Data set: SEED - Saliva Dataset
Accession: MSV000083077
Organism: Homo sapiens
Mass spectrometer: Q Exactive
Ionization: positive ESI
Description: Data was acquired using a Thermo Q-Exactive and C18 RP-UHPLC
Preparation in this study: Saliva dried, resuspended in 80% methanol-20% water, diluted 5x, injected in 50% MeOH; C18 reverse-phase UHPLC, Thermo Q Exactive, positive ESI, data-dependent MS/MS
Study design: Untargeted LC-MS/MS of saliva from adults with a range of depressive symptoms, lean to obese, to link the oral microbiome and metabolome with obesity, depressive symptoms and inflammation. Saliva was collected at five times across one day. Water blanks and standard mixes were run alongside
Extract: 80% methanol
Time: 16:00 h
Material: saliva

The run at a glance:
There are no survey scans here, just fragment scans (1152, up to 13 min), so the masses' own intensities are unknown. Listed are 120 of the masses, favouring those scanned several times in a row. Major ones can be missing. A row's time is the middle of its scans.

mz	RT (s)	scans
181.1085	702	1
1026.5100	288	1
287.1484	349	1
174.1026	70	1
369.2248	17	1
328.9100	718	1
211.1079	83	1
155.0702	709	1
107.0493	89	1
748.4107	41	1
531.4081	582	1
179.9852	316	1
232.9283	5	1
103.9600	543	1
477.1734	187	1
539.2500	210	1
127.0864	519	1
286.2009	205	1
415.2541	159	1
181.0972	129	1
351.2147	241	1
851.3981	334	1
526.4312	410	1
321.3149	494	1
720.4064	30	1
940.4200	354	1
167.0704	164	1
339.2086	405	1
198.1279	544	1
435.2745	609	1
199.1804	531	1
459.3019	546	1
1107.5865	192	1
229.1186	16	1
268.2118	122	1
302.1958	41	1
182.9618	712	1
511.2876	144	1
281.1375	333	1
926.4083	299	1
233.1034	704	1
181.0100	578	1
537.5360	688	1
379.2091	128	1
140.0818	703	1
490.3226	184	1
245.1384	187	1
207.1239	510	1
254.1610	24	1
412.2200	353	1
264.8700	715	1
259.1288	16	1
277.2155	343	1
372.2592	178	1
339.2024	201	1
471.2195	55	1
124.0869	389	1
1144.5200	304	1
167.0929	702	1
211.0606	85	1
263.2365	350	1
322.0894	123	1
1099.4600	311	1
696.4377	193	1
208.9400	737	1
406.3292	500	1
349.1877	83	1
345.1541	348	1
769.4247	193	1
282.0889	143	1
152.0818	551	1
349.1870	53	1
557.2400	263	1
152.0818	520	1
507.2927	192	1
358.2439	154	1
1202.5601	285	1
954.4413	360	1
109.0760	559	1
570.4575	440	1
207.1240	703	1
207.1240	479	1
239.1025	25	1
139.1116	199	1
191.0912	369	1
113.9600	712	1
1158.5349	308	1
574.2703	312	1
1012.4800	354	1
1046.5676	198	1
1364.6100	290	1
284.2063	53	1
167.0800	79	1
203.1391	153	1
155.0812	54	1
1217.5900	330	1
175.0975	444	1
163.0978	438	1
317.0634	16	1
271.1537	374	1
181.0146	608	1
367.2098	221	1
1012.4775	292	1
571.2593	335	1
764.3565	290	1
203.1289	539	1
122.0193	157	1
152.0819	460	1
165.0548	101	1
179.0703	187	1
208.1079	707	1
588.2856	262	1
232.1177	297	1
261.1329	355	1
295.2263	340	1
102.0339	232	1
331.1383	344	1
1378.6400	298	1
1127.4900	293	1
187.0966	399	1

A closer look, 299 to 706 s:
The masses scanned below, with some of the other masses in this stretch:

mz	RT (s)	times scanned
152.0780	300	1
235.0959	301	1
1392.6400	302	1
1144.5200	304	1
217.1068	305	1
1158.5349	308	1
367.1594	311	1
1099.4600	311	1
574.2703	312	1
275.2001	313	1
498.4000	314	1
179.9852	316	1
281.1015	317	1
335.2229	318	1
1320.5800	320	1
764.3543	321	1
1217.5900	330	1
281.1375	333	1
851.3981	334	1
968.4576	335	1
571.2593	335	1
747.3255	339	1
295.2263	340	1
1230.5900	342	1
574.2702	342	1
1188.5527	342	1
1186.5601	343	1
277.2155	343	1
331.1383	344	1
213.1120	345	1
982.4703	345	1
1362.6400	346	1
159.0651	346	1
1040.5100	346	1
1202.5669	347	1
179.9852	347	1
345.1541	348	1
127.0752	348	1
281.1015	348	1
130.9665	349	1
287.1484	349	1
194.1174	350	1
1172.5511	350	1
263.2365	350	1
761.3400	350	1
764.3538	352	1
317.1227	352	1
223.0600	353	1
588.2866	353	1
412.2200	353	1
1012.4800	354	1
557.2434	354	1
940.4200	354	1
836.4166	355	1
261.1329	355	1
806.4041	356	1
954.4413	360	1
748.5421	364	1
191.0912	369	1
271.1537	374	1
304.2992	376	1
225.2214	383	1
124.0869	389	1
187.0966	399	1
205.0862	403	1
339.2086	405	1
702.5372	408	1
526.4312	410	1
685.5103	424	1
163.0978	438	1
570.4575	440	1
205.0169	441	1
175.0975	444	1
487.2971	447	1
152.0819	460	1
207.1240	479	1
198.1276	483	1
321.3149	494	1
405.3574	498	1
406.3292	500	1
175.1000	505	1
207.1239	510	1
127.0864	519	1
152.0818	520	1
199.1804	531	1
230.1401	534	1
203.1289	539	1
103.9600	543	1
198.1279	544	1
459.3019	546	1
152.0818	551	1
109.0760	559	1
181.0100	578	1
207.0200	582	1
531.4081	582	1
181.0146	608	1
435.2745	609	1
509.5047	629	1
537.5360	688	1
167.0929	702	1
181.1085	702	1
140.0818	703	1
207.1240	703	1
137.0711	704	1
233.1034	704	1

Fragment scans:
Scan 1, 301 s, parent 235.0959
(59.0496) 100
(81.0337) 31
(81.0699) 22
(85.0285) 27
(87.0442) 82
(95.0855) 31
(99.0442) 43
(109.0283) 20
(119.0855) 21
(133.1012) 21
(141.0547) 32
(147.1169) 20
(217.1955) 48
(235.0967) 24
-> The ion is C13H15O4+.
Assigned peaks:
- 59.0496 = C3H7O+
- 81.0337 = C5H5O+
- 81.0699 = C6H9+
- 85.0285 = C4H5O2+
- 87.0442 = C4H7O2+
- 95.0855 = C7H11+
- 99.0442 = C5H7O2+
- 109.0283 = C6H5O2+
- 119.0855 = C9H11+
- 133.1012 = C10H13+
- 141.0547 = C7H9O3+
- 147.1169 = C11H15+
- 235.0967 = C13H15O4+ precursor
Candidates, with the chance of each:
- 10-phenyl-3,6,9,11-tetraoxatricyclo[5.4.0.02,4]undecane, c1ccc(C2OCC3OCC4OC4C3O2)cc1 as [M+H]+ (8%)
- 2-(methoxymethyl)-6-phenoxyoxane-3,4,5-triol, COCC1OC(Oc2ccccc2)C(O)C(O)C1O as [M+H-2H2O]+ (5%)
- 6-(hydroxymethyl)-5-methoxy-2-phenoxyoxane-3,4-diol, COC1C(CO)OC(Oc2ccccc2)C(O)C1O as [M+H-2H2O]+ (5%)
- other (82%)

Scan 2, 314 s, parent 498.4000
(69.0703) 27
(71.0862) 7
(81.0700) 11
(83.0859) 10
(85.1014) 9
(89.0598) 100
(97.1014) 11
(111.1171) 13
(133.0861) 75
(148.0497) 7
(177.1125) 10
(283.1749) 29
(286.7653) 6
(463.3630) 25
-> Likely formula C25H52O8 ([M+NH4]+, ion C25H56NO8+).
Assigned peaks:
- 69.0703 = C5H9+
- 71.0862 = C5H11+
- 81.0700 = C6H9+
- 83.0859 = C6H11+
- 85.1014 = C6H13+
- 89.0598 = C4H9O2+
- 97.1014 = C7H13+
- 111.1171 = C8H15+
- 133.0861 = C6H13O3+
- 177.1125 = C8H17O4+
- 283.1749 = C12H27O7+
- 463.3630 = C25H51O7+
Candidates for C25H52O8 [M+NH4]+, with the chance of each:
- CCCCCCCCCCCC(O)COCCOCCOCCOCCOCCOCCO (in silico) (8%)
- CCCCCCCCCCC(O)CCOCCOCCOCCOCCOCCOCCO (in silico) (5%)
- other (87%)

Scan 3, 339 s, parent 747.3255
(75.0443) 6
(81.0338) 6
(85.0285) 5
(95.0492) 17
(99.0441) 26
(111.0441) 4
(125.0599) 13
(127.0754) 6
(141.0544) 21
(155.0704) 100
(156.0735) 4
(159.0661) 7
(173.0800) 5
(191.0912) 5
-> C37H44FN8O8+ fits the precursor's mass; [M+H]+ of C37H43FN8O8. Structure not assigned.
Assigned peaks:
- 75.0443 = C3H7O2+
- 85.0285 = C4H5O2+
- 95.0492 = C6H7O+
- 99.0441 = C5H7O2+
- 125.0599 = C7H9O2+
- 127.0754 = C7H11O2+
- 141.0544 = C7H9O3+
- 155.0704 = C8H11O3+
- 191.0912 = C8H15O5+

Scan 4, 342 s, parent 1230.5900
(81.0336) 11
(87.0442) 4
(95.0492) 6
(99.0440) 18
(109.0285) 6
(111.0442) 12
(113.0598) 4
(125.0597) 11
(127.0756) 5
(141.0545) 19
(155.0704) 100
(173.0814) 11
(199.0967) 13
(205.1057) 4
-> Ion formula probably C59H92NO26+.
Assigned peaks:
- 81.0336 = C5H5O+
- 95.0492 = C6H7O+
- 99.0440 = C5H7O2+
- 109.0285 = C6H5O2+
- 111.0442 = C6H7O2+
- 125.0597 = C7H9O2+
- 127.0756 = C7H11O2+
- 141.0545 = C7H9O3+
- 155.0704 = C8H11O3+
- 173.0814 = C8H13O4+
- 199.0967 = C10H15O4+

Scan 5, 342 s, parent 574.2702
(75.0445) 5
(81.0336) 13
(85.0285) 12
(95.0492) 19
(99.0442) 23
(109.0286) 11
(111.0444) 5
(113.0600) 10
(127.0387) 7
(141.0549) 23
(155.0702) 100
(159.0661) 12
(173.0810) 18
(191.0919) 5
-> Likely formula C23H40O15 ([M+NH4]+, ion C23H44NO15+).
Assigned peaks:
- 75.0445 = C3H7O2+
- 81.0336 = C5H5O+
- 85.0285 = C4H5O2+
- 95.0492 = C6H7O+
- 99.0442 = C5H7O2+
- 109.0286 = C6H5O2+
- 111.0444 = C6H7O2+
- 113.0600 = C6H9O2+
- 127.0387 = C6H7O3+
- 141.0549 = C7H9O3+
- 155.0702 = C8H11O3+
- 159.0661 = C7H11O4+
- 173.0810 = C8H13O4+
- 191.0919 = C8H15O5+

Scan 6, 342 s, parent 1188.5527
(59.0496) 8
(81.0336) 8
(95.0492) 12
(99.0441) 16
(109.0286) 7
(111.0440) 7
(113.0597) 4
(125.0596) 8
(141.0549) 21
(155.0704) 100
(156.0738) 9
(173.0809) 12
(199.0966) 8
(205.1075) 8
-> Fragments with one fitting formula: 155.0704 C8H11O3+, 141.0549 C7H9O3+, 125.0596 C7H9O2+, 111.0440 C6H7O2+, 109.0286 C6H5O2+, 99.0441 C5H7O2+, 95.0492 C6H7O+, 81.0336 C5H5O+, 59.0496 C3H7O+.

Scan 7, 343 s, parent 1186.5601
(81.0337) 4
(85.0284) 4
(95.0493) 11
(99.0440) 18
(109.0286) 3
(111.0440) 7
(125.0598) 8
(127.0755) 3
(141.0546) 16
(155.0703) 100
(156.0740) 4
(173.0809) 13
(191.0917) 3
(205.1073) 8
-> Fragments with one fitting formula: 155.0703 C8H11O3+, 141.0546 C7H9O3+, 125.0598 C7H9O2+, 111.0440 C6H7O2+, 99.0440 C5H7O2+, 95.0493 C6H7O+.

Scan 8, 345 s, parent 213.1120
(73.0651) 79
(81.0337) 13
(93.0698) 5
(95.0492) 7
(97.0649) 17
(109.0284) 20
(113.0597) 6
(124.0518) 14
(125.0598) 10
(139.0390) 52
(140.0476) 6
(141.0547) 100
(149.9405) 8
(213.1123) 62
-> Likely formula C11H16O4 ([M+H]+, ion C11H17O4+).
Assigned peaks:
- 73.0651 = C4H9O+
- 81.0337 = C5H5O+
- 93.0698 = C7H9+
- 95.0492 = C6H7O+
- 97.0649 = C6H9O+
- 109.0284 = C6H5O2+
- 113.0597 = C6H9O2+
- 124.0518 = C7H8O2+•
- 125.0598 = C7H9O2+
- 139.0390 = C7H7O3+
- 141.0547 = C7H9O3+
- 213.1123 = C11H17O4+ precursor

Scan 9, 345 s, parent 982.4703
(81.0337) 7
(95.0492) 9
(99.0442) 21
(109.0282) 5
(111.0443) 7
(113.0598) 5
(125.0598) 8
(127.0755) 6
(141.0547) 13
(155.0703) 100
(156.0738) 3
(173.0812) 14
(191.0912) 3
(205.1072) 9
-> Fragments with one fitting formula: 155.0703 C8H11O3+, 141.0547 C7H9O3+, 127.0755 C7H11O2+, 125.0598 C7H9O2+, 113.0598 C6H9O2+, 111.0443 C6H7O2+, 99.0442 C5H7O2+, 95.0492 C6H7O+, 81.0337 C5H5O+.

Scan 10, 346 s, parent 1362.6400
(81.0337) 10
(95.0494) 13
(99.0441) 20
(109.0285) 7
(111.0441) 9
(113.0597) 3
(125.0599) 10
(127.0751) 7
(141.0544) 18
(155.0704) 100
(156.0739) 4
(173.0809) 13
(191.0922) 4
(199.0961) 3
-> Fragments with one fitting formula: 155.0704 C8H11O3+, 125.0599 C7H9O2+, 111.0441 C6H7O2+, 109.0285 C6H5O2+, 99.0441 C5H7O2+, 95.0494 C6H7O+, 81.0337 C5H5O+.

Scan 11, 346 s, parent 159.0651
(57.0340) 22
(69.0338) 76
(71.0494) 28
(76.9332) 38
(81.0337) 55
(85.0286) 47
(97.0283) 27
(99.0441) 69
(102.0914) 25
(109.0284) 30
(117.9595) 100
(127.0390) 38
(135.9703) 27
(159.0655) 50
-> Likely formula C7H10O4 ([M+H]+, ion C7H11O4+).
Assigned peaks:
- 57.0340 = C3H5O+
- 69.0338 = C4H5O+
- 71.0494 = C4H7O+
- 81.0337 = C5H5O+
- 85.0286 = C4H5O2+
- 97.0283 = C5H5O2+
- 99.0441 = C5H7O2+
- 109.0284 = C6H5O2+
- 127.0390 = C6H7O3+
- 159.0655 = C7H11O4+ precursor

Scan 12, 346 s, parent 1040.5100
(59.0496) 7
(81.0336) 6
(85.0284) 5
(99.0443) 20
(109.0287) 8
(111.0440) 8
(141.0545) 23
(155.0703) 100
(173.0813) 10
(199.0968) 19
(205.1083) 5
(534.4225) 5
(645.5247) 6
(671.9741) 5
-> Fragments with one fitting formula: 155.0703 C8H11O3+, 141.0545 C7H9O3+, 111.0440 C6H7O2+, 109.0287 C6H5O2+, 99.0443 C5H7O2+, 81.0336 C5H5O+, 59.0496 C3H7O+.

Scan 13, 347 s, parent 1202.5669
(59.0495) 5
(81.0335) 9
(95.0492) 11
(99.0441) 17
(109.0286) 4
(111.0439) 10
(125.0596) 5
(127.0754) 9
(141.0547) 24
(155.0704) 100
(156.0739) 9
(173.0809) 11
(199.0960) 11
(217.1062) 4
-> Fragments with one fitting formula: 155.0704 C8H11O3+, 141.0547 C7H9O3+, 127.0754 C7H11O2+, 111.0439 C6H7O2+, 99.0441 C5H7O2+, 95.0492 C6H7O+, 81.0335 C5H5O+, 59.0495 C3H7O+.

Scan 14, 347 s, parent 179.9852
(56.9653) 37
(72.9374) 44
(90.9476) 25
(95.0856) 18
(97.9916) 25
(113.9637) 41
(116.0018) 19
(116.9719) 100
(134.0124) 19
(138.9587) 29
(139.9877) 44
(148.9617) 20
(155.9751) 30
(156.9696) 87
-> Likely inorganic or metal-containing ion.

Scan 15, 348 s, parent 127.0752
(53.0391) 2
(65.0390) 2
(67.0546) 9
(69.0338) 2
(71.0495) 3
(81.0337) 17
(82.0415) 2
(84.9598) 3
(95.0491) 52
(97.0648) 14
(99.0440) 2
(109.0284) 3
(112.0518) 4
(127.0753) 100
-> Likely formula C7H10O2 ([M+H]+, ion C7H11O2+).
Assigned peaks:
- 65.0390 = C5H5+
- 67.0546 = C5H7+
- 71.0495 = C4H7O+
- 81.0337 = C5H5O+
- 95.0491 = C6H7O+
- 97.0648 = C6H9O+
- 127.0753 = C7H11O2+ precursor

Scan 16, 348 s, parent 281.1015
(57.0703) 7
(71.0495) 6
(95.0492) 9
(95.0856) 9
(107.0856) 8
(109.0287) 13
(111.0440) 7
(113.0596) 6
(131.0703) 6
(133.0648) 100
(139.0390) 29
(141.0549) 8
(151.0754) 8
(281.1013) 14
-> Ion formula probably C14H17O6+. Another ion of the same compound would help confirm this.
Assigned peaks:
- 57.0703 = C4H9+
- 71.0495 = C4H7O+
- 95.0492 = C6H7O+
- 95.0856 = C7H11+
- 107.0856 = C8H11+
- 109.0287 = C6H5O2+
- 111.0440 = C6H7O2+
- 113.0596 = C6H9O2+
- 131.0703 = C6H11O3+
- 133.0648 = C9H9O+
- 139.0390 = C7H7O3+
- 141.0549 = C7H9O3+
- 151.0754 = C9H11O2+
- 281.1013 = C14H17O6+ precursor

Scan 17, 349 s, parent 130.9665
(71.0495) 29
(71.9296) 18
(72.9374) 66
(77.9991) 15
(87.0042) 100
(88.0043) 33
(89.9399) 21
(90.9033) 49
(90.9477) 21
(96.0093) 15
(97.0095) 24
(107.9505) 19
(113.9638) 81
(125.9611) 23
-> Reads as iron adduct ion (FeC2H5NO2+).

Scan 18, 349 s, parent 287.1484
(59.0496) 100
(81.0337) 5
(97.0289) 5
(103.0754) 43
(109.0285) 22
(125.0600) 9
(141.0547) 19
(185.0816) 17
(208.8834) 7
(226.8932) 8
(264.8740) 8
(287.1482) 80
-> Formula candidates: C14H23O6+, score 0.88. The first would be C14H22O6 as [M+H]+. Assuming C14H23O6+: assigned ions: 185.0816 C9H13O4+, 141.0547 C7H9O3+, 125.0600 C7H9O2+, 109.0285 C6H5O2+, 103.0754 C5H11O2+, 97.0289 C5H5O2+, 81.0337 C5H5O+, 59.0496 C3H7O+.

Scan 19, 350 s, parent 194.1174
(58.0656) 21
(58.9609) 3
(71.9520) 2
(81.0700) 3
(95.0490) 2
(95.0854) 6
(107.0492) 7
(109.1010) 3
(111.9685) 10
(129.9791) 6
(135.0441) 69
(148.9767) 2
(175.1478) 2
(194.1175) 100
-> [M]+ of C11H16NO2; best candidate, uncertain: (4-carboxyphenyl)methyl-trimethylazanium, C[N+](C)(C)Cc1ccc(C(=O)O)cc1.
Assigned peaks:
- 58.0656 = C3H8N+
- 81.0700 = C6H9+
- 95.0854 = C7H11+
- 107.0492 = C7H7O+
- 109.1010 = C8H13+
- 135.0441 = C8H7O2+
- 194.1175 = C11H16NO2+ precursor
Candidates for C11H16NO2 [M]+, with the chance of each:
- (4-carboxyphenyl)methyl-trimethylazanium, C[N+](C)(C)Cc1ccc(C(=O)O)cc1 (56%)
- (3-carboxyphenyl)methyl-trimethylazanium, C[N+](C)(C)Cc1cccc(C(=O)O)c1 (6%)
- other (38%)

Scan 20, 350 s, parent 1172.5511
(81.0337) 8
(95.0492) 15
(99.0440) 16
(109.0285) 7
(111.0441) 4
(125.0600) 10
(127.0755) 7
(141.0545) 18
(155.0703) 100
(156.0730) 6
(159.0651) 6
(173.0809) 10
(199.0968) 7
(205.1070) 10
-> Fragments with one fitting formula: 155.0703 C8H11O3+, 141.0545 C7H9O3+, 127.0755 C7H11O2+, 125.0600 C7H9O2+, 109.0285 C6H5O2+, 99.0440 C5H7O2+, 95.0492 C6H7O+, 81.0337 C5H5O+.

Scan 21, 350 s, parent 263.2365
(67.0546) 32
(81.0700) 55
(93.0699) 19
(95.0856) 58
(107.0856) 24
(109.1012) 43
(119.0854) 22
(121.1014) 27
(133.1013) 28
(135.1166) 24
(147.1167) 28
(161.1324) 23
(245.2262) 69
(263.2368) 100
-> The ion is C18H31O+.
Assigned peaks:
- 67.0546 = C5H7+
- 81.0700 = C6H9+
- 93.0699 = C7H9+
- 95.0856 = C7H11+
- 107.0856 = C8H11+
- 109.1012 = C8H13+
- 119.0854 = C9H11+
- 121.1014 = C9H13+
- 133.1013 = C10H13+
- 135.1166 = C10H15+
- 147.1167 = C11H15+
- 161.1324 = C12H17+
- 245.2262 = C18H29+
- 263.2368 = C18H31O+ precursor

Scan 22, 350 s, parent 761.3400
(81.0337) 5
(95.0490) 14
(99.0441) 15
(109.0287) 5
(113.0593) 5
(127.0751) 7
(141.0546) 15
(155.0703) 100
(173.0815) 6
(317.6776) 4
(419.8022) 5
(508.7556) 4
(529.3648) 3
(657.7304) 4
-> Fragments with one fitting formula: 155.0703 C8H11O3+, 141.0546 C7H9O3+, 99.0441 C5H7O2+, 95.0490 C6H7O+.

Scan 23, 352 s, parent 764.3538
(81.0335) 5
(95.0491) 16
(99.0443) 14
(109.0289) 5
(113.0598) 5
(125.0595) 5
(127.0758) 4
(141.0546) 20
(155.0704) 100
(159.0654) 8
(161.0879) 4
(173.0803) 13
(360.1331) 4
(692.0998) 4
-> Likely formula C31H54O20 ([M+NH4]+, ion C31H58NO20+).
Assigned peaks:
- 81.0335 = C5H5O+
- 95.0491 = C6H7O+
- 99.0443 = C5H7O2+
- 109.0289 = C6H5O2+
- 113.0598 = C6H9O2+
- 125.0595 = C7H9O2+
- 127.0758 = C7H11O2+
- 141.0546 = C7H9O3+
- 155.0704 = C8H11O3+
- 159.0654 = C7H11O4+
- 173.0803 = C8H13O4+

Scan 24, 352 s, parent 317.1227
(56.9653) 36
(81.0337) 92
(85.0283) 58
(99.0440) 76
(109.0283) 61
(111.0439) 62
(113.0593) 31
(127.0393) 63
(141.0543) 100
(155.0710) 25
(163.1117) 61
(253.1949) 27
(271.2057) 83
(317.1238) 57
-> Ion formula probably C14H21O8+.
Assigned peaks:
- 81.0337 = C5H5O+
- 85.0283 = C4H5O2+
- 99.0440 = C5H7O2+
- 109.0283 = C6H5O2+
- 111.0439 = C6H7O2+
- 113.0593 = C6H9O2+
- 127.0393 = C6H7O3+
- 141.0543 = C7H9O3+
- 155.0710 = C8H11O3+
- 163.1117 = C11H15O+
- 317.1238 = C14H21O8+ precursor

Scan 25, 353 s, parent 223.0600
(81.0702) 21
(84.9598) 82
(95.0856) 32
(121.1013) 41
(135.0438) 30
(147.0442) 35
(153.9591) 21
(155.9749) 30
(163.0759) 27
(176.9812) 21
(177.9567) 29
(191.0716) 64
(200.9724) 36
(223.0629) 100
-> Fragments with one fitting formula: 81.0702 C6H9+.

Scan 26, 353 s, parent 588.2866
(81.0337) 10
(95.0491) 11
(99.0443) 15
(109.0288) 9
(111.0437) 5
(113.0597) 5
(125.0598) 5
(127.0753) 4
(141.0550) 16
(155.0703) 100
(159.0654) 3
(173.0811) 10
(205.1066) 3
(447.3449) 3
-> Ion formula probably C24H46NO15+.
Assigned peaks:
- 81.0337 = C5H5O+
- 95.0491 = C6H7O+
- 99.0443 = C5H7O2+
- 109.0288 = C6H5O2+
- 111.0437 = C6H7O2+
- 113.0597 = C6H9O2+
- 125.0598 = C7H9O2+
- 141.0550 = C7H9O3+
- 155.0703 = C8H11O3+
- 173.0811 = C8H13O4+

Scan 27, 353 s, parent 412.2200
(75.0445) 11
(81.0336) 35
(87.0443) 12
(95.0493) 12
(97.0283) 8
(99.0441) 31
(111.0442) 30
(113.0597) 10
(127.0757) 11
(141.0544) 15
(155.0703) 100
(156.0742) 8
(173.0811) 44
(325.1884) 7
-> Likely formula C17H30O10 ([M+NH4]+, ion C17H34NO10+).
Assigned peaks:
- 75.0445 = C3H7O2+
- 81.0336 = C5H5O+
- 87.0443 = C4H7O2+
- 95.0493 = C6H7O+
- 97.0283 = C5H5O2+
- 99.0441 = C5H7O2+
- 111.0442 = C6H7O2+
- 113.0597 = C6H9O2+
- 127.0757 = C7H11O2+
- 141.0544 = C7H9O3+
- 155.0703 = C8H11O3+
- 173.0811 = C8H13O4+

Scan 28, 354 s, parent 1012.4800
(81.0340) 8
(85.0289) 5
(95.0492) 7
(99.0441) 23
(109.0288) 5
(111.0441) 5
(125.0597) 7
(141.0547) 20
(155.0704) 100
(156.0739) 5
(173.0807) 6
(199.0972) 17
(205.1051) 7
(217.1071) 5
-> Fragments with one fitting formula: 155.0704 C8H11O3+, 141.0547 C7H9O3+, 125.0597 C7H9O2+, 111.0441 C6H7O2+, 99.0441 C5H7O2+, 95.0492 C6H7O+, 85.0289 C4H5O2+, 81.0340 C5H5O+.

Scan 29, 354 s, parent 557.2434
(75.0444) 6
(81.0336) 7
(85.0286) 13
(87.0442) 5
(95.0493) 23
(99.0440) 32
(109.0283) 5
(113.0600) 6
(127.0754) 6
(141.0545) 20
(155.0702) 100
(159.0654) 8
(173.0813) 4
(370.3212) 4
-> Likely formula C23H40O15 ([M+H]+, ion C23H41O15+).
Assigned peaks:
- 75.0444 = C3H7O2+
- 81.0336 = C5H5O+
- 85.0286 = C4H5O2+
- 87.0442 = C4H7O2+
- 95.0493 = C6H7O+
- 99.0440 = C5H7O2+
- 109.0283 = C6H5O2+
- 113.0600 = C6H9O2+
- 127.0754 = C7H11O2+
- 141.0545 = C7H9O3+
- 155.0702 = C8H11O3+
- 159.0654 = C7H11O4+
- 173.0813 = C8H13O4+

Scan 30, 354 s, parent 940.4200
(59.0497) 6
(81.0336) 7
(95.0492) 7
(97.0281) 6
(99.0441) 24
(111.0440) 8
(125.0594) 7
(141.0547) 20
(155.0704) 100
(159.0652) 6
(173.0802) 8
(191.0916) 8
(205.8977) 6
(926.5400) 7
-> Fragments with one fitting formula: 155.0704 C8H11O3+, 141.0547 C7H9O3+, 111.0440 C6H7O2+, 99.0441 C5H7O2+, 95.0492 C6H7O+, 81.0336 C5H5O+, 59.0497 C3H7O+.

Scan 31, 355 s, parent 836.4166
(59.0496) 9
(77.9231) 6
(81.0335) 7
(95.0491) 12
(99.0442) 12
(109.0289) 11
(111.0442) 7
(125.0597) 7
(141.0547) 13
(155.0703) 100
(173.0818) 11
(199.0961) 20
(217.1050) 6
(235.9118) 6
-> Fragments with one fitting formula: 155.0703 C8H11O3+, 141.0547 C7H9O3+, 125.0597 C7H9O2+, 111.0442 C6H7O2+, 109.0289 C6H5O2+, 99.0442 C5H7O2+, 95.0491 C6H7O+, 81.0335 C5H5O+, 59.0496 C3H7O+.

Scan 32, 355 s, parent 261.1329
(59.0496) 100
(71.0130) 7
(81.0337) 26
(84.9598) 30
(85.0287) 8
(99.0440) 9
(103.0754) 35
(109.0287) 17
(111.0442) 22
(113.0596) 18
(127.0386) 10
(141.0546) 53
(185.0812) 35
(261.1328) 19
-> Ion formula probably C12H21O6+.
Assigned peaks:
- 59.0496 = C3H7O+
- 71.0130 = C3H3O2+
- 81.0337 = C5H5O+
- 85.0287 = C4H5O2+
- 99.0440 = C5H7O2+
- 103.0754 = C5H11O2+
- 109.0287 = C6H5O2+
- 111.0442 = C6H7O2+
- 113.0596 = C6H9O2+
- 127.0386 = C6H7O3+
- 141.0546 = C7H9O3+
- 185.0812 = C9H13O4+
- 261.1328 = C12H21O6+ precursor

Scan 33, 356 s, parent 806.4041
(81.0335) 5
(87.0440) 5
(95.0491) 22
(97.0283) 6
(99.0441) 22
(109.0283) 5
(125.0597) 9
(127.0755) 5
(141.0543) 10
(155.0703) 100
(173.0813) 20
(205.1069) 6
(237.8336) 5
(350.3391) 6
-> Comes out with scan 27, and together they fit one molecule, C17H30O10, as [M+NH4]+ there and [2M+NH4]+ here. Going by this scan only: Fragments with one fitting formula: 155.0703 C8H11O3+, 125.0597 C7H9O2+, 109.0283 C6H5O2+, 99.0441 C5H7O2+, 97.0283 C5H5O2+, 95.0491 C6H7O+, 81.0335 C5H5O+.

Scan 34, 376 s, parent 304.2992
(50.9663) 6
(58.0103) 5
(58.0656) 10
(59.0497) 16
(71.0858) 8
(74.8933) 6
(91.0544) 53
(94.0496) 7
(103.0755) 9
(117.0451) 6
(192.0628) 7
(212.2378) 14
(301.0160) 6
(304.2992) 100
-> The ion is C21H38N+. Likely class: Benzene and substituted derivatives.
Assigned peaks:
- 58.0656 = C3H8N+
- 71.0858 = C5H11+
- 91.0544 = C7H7+
- 212.2378 = C14H30N+
- 304.2992 = C21H38N+ precursor

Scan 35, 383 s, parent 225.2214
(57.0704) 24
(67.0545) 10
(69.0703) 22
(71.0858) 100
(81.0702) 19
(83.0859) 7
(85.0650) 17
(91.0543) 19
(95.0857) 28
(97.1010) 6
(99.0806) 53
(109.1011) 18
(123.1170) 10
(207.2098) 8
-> The ion is C15H29O+.
Assigned peaks:
- 57.0704 = C4H9+
- 67.0545 = C5H7+
- 69.0703 = C5H9+
- 71.0858 = C5H11+
- 81.0702 = C6H9+
- 83.0859 = C6H11+
- 85.0650 = C5H9O+
- 95.0857 = C7H11+
- 97.1010 = C7H13+
- 99.0806 = C6H11O+
- 109.1011 = C8H13+
- 123.1170 = C9H15+

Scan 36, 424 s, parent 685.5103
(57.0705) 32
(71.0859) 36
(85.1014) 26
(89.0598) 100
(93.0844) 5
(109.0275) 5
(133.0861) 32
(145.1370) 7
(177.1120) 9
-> The ion is C35H73O12+.
Assigned peaks:
- 57.0705 = C4H9+
- 71.0859 = C5H11+
- 85.1014 = C6H13+
- 89.0598 = C4H9O2+
- 109.0275 = C6H5O2+
- 133.0861 = C6H13O3+
- 177.1120 = C8H17O4+

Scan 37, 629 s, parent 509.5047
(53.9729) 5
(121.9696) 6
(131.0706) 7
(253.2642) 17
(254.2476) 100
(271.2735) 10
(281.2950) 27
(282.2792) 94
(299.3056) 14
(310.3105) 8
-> Likely formula C32H64N2O2 ([M+H]+, ion C32H65N2O2+). Likely class: Fatty Acyls.
Assigned peaks:
- 253.2642 = C16H33N2+
- 254.2476 = C16H32NO+
- 271.2735 = C16H35N2O+
- 281.2950 = C18H37N2+
- 282.2792 = C18H36NO+
- 299.3056 = C18H39N2O+
- 310.3105 = C20H40NO+
Candidates for C32H64N2O2 [M+H]+, with the chance of each:
- N-[2-(tetradecanoylamino)ethyl]hexadecanamide, CCCCCCCCCCCCCCCC(=O)NCCNC(=O)CCCCCCCCCCCCC (50%)
- other (50%)

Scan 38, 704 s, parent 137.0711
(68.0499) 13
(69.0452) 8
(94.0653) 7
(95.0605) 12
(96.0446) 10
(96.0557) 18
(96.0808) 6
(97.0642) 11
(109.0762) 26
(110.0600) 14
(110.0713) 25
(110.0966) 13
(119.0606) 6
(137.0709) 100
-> The ion is C7H9N2O+.
Assigned peaks:
- 68.0499 = C4H6N+
- 69.0452 = C3H5N2+
- 94.0653 = C6H8N+
- 95.0605 = C5H7N2+
- 96.0446 = C5H6NO+
- 97.0642 = C6H9O+
- 109.0762 = C6H9N2+
- 110.0600 = C6H8NO+
- 119.0606 = C7H7N2+
- 137.0709 = C7H9N2O+ precursor

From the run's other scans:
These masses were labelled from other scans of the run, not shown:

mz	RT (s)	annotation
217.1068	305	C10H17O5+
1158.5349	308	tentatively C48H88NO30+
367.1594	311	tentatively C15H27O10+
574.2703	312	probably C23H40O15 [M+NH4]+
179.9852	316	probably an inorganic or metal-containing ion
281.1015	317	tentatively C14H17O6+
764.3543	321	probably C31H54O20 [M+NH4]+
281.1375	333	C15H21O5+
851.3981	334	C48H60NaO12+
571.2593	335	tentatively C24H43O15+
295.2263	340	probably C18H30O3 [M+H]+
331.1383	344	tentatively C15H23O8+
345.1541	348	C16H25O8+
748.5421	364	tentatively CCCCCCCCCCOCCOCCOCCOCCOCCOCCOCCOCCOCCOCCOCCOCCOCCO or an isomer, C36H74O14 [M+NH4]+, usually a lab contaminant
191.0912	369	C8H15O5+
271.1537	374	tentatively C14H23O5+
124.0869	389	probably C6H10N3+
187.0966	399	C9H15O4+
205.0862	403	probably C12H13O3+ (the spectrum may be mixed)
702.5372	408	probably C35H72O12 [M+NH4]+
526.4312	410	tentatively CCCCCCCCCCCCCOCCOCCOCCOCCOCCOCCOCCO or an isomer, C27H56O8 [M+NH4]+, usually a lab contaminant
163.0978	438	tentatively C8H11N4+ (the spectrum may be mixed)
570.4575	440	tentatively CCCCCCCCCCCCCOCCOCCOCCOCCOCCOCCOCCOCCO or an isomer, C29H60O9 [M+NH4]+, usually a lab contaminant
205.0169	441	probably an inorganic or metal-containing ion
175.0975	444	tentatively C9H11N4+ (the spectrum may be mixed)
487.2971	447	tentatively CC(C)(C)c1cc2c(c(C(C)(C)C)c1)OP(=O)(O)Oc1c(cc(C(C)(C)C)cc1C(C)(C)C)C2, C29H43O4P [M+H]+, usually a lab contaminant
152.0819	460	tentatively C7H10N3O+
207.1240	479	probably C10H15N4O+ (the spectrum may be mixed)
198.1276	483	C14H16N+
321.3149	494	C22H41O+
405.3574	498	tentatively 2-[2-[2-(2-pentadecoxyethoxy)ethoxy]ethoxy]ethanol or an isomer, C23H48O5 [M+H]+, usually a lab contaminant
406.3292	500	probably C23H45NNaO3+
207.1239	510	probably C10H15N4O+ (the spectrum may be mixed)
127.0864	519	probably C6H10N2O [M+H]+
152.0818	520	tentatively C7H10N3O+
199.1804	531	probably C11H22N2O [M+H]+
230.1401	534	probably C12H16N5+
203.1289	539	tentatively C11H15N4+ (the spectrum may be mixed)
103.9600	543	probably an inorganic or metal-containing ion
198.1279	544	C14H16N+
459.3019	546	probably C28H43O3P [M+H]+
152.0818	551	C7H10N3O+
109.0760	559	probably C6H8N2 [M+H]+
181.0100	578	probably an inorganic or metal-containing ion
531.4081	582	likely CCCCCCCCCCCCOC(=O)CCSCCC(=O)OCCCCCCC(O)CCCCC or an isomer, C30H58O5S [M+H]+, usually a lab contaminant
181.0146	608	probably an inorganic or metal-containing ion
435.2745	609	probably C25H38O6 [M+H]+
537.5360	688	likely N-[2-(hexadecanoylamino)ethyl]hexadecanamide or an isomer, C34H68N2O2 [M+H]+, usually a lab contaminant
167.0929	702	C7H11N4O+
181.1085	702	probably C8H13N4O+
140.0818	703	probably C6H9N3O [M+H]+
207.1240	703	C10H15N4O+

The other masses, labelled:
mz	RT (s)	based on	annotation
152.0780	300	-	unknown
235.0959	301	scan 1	C13H15O4+
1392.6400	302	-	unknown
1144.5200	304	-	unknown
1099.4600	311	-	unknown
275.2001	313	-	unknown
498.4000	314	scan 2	probably C25H52O8 [M+NH4]+
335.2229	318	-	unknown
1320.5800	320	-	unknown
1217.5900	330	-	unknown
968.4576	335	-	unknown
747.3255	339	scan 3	probably C37H43FN8O8 [M+H]+
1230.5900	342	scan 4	tentatively C59H92NO26+
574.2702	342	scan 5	probably C23H40O15 [M+NH4]+
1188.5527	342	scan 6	unknown
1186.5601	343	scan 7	unknown
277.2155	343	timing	probably [M+H-H2O]+ of the molecule that gives 295.2263 (C18H30O3)
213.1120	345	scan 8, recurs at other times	probably C11H16O4 [M+H]+ (perhaps background, or a peak's tail)
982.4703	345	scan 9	unknown
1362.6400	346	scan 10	unknown
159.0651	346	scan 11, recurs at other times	probably C7H10O4 [M+H]+ (perhaps background, or a peak's tail)
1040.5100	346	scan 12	unknown
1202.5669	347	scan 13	unknown
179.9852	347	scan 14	probably an inorganic or metal-containing ion
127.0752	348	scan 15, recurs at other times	probably C7H10O2 [M+H]+ (perhaps background, or a peak's tail)
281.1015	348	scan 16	tentatively C14H17O6+
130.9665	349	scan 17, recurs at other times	probably an iron adduct ion (perhaps background, or a peak's tail)
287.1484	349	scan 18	unknown
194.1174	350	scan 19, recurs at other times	tentatively (4-carboxyphenyl)methyl-trimethylazanium, C11H16NO2 [M]+, usually a lab contaminant (perhaps background, or a peak's tail)
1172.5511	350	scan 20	unknown
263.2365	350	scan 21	C18H31O+
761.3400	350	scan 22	unknown
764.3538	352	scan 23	probably C31H54O20 [M+NH4]+
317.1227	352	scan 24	tentatively C14H21O8+
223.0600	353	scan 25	unknown
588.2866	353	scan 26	tentatively C24H46NO15+
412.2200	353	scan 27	probably C17H30O10 [M+NH4]+
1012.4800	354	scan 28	unknown
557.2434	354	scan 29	probably C23H40O15 [M+H]+
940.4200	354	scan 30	unknown
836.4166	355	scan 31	unknown
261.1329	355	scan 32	tentatively C12H21O6+
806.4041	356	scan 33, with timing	probably [2M+NH4]+ of the molecule that gives 412.2200 (C17H30O10)
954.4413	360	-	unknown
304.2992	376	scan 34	C21H38N+
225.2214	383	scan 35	C15H29O+
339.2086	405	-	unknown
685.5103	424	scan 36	C35H73O12+
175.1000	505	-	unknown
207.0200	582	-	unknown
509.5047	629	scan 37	probably C32H64N2O2 [M+H]+
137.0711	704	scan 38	C7H9N2O+
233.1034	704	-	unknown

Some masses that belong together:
- At 340 s, 2 masses probably come from one molecule, C18H30O3: 295.2263 [M+H]+ and 277.2155 [M+H-H2O]+.
- At 353 s, 2 masses probably come from one molecule, C17H30O10: 412.2200 [M+NH4]+ and 806.4041 [2M+NH4]+.